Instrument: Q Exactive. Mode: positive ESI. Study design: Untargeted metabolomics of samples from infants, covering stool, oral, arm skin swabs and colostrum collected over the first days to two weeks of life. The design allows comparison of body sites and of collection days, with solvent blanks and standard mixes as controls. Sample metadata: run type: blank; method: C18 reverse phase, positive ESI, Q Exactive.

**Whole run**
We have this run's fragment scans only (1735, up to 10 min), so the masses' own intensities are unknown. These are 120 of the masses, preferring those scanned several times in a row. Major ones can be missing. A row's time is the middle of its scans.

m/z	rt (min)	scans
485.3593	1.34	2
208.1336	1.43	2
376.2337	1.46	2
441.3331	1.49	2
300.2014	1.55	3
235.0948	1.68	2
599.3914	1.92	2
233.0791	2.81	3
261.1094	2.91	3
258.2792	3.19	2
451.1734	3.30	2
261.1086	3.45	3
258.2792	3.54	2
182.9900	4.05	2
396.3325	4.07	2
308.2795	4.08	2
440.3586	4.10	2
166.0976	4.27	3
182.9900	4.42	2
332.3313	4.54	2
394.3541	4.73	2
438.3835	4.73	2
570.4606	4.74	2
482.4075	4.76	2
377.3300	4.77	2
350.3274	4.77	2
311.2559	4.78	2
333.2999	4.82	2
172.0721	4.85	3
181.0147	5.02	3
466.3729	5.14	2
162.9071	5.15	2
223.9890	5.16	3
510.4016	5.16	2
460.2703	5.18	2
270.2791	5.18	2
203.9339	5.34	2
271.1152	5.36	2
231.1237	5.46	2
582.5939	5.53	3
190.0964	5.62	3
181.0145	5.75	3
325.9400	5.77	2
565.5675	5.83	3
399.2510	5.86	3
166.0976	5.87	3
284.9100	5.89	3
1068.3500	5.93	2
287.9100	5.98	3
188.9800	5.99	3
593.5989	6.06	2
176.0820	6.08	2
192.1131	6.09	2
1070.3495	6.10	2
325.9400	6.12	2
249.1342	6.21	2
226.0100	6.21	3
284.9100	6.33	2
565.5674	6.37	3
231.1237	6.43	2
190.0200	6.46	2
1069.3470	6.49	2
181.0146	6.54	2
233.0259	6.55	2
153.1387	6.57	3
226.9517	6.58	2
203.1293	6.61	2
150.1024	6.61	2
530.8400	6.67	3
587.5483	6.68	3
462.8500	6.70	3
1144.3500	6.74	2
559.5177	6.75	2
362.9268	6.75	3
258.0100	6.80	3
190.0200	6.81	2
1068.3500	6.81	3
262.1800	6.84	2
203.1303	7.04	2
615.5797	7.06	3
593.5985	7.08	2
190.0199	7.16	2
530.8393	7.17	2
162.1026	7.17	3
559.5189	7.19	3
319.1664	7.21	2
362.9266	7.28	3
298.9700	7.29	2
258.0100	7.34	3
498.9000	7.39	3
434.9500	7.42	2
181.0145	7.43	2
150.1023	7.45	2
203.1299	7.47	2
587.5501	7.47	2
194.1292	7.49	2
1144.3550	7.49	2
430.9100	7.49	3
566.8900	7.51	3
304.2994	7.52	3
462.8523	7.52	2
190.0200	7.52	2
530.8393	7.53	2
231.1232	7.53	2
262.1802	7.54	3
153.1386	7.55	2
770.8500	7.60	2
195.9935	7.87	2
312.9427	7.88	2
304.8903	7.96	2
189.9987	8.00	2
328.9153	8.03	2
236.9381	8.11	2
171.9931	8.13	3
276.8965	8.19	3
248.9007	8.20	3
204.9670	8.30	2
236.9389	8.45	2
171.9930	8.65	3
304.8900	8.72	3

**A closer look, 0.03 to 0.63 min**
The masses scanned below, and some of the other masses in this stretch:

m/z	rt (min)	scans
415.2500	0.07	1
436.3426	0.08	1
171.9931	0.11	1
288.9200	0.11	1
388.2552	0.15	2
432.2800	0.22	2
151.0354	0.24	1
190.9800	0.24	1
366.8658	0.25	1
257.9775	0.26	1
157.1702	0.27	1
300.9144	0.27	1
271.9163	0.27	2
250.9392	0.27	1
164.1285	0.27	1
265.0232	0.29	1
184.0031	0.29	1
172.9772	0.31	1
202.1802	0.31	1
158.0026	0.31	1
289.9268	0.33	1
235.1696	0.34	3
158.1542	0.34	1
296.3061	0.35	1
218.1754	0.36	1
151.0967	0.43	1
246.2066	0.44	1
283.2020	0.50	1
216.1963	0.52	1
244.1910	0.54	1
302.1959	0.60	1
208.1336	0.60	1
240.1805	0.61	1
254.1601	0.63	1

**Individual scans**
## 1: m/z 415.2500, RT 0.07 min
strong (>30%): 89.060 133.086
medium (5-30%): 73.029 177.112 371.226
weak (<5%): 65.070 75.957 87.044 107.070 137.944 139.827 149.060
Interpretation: Fragments with one fitting formula: 89.060 C4H9O2+, 73.029 C3H5O2+. Commonly read as 89.060 (polyethylene glycol unit), though other structures fit. Ranked ion formulas (unconfirmed): C22H39O5S+, score 0.30; C25H35O5+, score 0.11. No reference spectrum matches.

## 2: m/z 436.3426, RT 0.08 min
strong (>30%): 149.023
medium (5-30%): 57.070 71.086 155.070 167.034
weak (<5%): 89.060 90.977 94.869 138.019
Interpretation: Likely formula C26H42O4 ([M+NH4]+, ion C26H46NO4+).
Peak assignments:
- 167.034 C8H7O4+
- 155.070 C8H11O3+
- 149.023 C8H5O3+
- 71.086 C5H11+
- 57.070 C4H9+
Candidates for C26H42O4 [M+NH4]+, with the chance of each:
- 11% Dinonyl phthalate, CCCCCCCCCOC(=O)c1ccccc1C(=O)OCCCCCCCCC
- 5% Octyl decyl phthalate, CCCCCCCCCCOC(=O)c1ccccc1C(=O)OCCCCCCCC
- 4% 1-O-heptyl 2-O-undecyl benzene-1,2-dicarboxylate, CCCCCCCCCCCOC(=O)c1ccccc1C(=O)OCCCCCCC
- 3% bis(2-ethylheptyl) benzene-1,2-dicarboxylate, CCCCCC(CC)COC(=O)c1ccccc1C(=O)OCC(CC)CCCCC
- 77% not listed

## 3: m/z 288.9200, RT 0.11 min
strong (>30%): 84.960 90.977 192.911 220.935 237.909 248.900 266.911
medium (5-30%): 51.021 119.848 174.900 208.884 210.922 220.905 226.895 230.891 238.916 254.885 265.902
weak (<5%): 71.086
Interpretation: Likely inorganic or metal-containing ion.

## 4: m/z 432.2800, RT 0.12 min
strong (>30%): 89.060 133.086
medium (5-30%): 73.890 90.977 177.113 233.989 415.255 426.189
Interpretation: [M+NH4]+ of C18H38O10, probably Nonaethylene glycol, OCCOCCOCCOCCOCCOCCOCCOCCOCCO.
Peak assignments:
- 415.255 C18H39O10+ loss of NH3
- 177.113 C8H17O4+ (piece *CCOCCOCCOCCO)
- 133.086 C6H13O3+ (piece *CCOCCOCCO)
- 89.060 C4H9O2+ (piece *CCOCCO)
Candidates for C18H38O10 [M+NH4]+, with the chance of each:
- 86% Nonaethylene glycol, OCCOCCOCCOCCOCCOCCOCCOCCOCCO
- 14% not listed

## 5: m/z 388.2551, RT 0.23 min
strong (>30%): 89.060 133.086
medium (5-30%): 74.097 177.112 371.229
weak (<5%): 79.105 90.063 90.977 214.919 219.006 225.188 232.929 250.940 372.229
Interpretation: [M+NH4]+ of C16H34O9, probably Octaethylene glycol, OCCOCCOCCOCCOCCOCCOCCOCCO.
Peak assignments:
- 371.229 C16H35O9+ loss of NH3
- 177.112 C8H17O4+ (piece *CCOCCOCCOCCO)
- 133.086 C6H13O3+ (piece *CCOCCOCCO)
- 89.060 C4H9O2+ (piece *CCOCCO)
Candidates for C16H34O9 [M+NH4]+, with the chance of each:
- 89% Octaethylene glycol, OCCOCCOCCOCCOCCOCCOCCOCCO
- 11% not listed

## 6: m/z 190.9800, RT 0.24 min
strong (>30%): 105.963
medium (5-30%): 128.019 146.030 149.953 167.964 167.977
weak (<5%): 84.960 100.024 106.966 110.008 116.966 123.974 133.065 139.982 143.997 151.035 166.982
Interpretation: Likely inorganic or metal-containing ion.

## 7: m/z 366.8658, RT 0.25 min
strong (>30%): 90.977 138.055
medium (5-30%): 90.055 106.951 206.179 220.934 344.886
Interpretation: Likely inorganic or metal-containing ion.

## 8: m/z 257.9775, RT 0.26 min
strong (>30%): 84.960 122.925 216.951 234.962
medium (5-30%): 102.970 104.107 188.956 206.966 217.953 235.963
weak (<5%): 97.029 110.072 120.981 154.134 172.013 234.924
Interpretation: Likely inorganic or metal-containing ion.

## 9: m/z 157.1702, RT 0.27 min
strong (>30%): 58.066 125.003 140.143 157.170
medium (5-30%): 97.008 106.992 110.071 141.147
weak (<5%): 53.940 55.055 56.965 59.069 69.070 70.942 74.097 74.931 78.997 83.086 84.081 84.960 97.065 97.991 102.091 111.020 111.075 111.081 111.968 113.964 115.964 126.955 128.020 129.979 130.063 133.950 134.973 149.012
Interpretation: Tentatively 4-Amino-2,2,6,6-tetramethylpyridine, CC1(C)CC(N)CC(C)(C)N1 (C9H20N2, [M+H]+).
Peak assignments:
- 157.170 C9H21N2+ (precursor)
- 140.143 C9H18N+ loss of NH3
- 58.066 C3H8N+ loss of C6H13N
Candidates for C9H20N2 [M+H]+, with the chance of each:
- 65% 4-Amino-2,2,6,6-tetramethylpyridine, CC1(C)CC(N)CC(C)(C)N1
- 35% not listed

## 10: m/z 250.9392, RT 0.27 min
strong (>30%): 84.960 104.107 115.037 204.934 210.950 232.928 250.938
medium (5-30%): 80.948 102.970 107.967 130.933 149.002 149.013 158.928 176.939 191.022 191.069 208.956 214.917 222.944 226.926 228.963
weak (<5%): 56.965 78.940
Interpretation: Likely inorganic or metal-containing ion.

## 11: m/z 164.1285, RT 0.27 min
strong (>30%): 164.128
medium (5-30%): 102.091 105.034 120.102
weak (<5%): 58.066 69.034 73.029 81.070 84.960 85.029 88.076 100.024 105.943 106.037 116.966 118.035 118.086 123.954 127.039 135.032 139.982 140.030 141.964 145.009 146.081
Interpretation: Ion formula C7H18NO3+; adduct and structure open.

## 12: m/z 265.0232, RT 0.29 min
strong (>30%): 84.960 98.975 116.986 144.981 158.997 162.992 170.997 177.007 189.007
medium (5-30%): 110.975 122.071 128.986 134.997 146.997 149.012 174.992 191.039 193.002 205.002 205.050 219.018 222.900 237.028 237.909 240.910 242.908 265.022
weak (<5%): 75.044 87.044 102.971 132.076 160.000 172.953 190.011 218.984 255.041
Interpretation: Reads as calcium adduct ion (CaC7H13O8+).

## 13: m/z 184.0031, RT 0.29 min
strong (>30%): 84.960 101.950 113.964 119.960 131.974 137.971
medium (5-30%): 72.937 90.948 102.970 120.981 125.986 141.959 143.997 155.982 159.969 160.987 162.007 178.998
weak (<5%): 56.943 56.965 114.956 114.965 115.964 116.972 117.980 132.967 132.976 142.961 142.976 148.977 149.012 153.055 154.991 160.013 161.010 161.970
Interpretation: Likely inorganic or metal-containing ion.

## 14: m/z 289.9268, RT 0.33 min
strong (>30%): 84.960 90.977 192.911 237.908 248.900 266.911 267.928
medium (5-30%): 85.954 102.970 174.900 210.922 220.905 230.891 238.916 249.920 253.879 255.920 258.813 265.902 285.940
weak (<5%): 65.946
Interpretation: Likely inorganic or metal-containing ion.

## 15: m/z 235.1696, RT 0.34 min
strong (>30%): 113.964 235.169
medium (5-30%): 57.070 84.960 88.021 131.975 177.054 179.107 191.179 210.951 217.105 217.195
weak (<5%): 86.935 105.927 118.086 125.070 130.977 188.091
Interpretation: Ion formula C15H23O2+; adduct and structure open.

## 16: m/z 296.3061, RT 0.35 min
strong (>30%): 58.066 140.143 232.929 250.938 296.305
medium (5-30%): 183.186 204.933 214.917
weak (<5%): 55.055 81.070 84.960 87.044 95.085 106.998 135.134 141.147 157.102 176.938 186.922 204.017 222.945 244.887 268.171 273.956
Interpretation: Fragments with one fitting formula: 140.143 C9H18N+, 58.066 C3H8N+. Formula: undetermined. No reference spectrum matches.

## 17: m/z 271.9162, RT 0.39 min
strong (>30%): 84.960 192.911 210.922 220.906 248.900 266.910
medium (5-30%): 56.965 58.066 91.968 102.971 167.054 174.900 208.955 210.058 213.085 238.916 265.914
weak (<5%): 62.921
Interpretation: Likely inorganic or metal-containing ion.

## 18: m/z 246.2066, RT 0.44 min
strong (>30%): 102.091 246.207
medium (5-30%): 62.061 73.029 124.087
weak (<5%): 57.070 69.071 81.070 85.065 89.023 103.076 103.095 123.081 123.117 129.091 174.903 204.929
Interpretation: Ion formula C13H28NO3+; adduct and structure open. A better scan would help confirm this.
Peak assignments:
- 246.207 C13H28NO3+ (precursor)
- 123.117 C9H15+
- 102.091 C5H12NO+ loss of C8H16O2
- 73.029 C3H5O2+ loss of C10H23NO
- 62.061 C2H8NO+ loss of C11H20O2

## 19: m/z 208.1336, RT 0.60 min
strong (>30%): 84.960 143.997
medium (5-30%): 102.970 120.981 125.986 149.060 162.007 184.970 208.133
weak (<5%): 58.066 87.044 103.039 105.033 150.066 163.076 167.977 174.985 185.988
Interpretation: Best ion formula, uncertain: C12H18NO2+. Some main peaks are unassigned, so the spectrum may be mixed.

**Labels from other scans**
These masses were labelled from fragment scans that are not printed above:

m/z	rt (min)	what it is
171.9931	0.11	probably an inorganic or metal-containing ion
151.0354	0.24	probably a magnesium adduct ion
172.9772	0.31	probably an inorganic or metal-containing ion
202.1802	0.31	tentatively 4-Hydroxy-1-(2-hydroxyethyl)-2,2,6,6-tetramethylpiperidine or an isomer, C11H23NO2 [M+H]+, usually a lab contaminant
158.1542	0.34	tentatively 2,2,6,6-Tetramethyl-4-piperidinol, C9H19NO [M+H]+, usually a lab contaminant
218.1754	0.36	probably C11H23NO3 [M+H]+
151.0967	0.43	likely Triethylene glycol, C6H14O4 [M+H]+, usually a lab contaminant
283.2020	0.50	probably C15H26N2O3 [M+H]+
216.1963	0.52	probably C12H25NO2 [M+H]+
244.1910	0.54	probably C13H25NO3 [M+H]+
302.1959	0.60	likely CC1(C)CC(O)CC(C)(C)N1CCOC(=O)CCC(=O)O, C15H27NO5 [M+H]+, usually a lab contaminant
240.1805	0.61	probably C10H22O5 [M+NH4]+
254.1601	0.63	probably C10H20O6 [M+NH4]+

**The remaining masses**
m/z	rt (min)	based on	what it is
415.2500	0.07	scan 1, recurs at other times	not assigned (perhaps background, or a peak's tail)
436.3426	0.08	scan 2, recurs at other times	probably C26H42O4 [M+NH4]+ (perhaps background, or a peak's tail)
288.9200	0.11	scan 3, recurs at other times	probably an inorganic or metal-containing ion (perhaps background, or a peak's tail)
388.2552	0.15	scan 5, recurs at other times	likely Octaethylene glycol, C16H34O9 [M+NH4]+, usually a lab contaminant (perhaps background, or a peak's tail)
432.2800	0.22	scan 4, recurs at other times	likely Nonaethylene glycol, C18H38O10 [M+NH4]+, usually a lab contaminant (perhaps background, or a peak's tail)
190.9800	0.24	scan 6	probably an inorganic or metal-containing ion
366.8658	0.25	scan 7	probably an inorganic or metal-containing ion
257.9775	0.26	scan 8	probably an inorganic or metal-containing ion
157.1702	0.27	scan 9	tentatively 4-Amino-2,2,6,6-tetramethylpyridine, C9H20N2 [M+H]+, usually a lab contaminant
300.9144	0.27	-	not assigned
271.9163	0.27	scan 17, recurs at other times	probably an inorganic or metal-containing ion (perhaps background, or a peak's tail)
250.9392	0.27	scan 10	probably an inorganic or metal-containing ion
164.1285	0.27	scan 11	probably C7H18NO3+
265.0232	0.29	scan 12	probably a calcium adduct ion
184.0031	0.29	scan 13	probably an inorganic or metal-containing ion
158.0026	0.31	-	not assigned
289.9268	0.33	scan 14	probably an inorganic or metal-containing ion
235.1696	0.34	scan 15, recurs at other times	probably C15H23O2+ (perhaps background, or a peak's tail)
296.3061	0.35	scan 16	not assigned
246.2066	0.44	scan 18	probably C13H28NO3+
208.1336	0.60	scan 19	tentatively C12H18NO2+ (the spectrum may be mixed)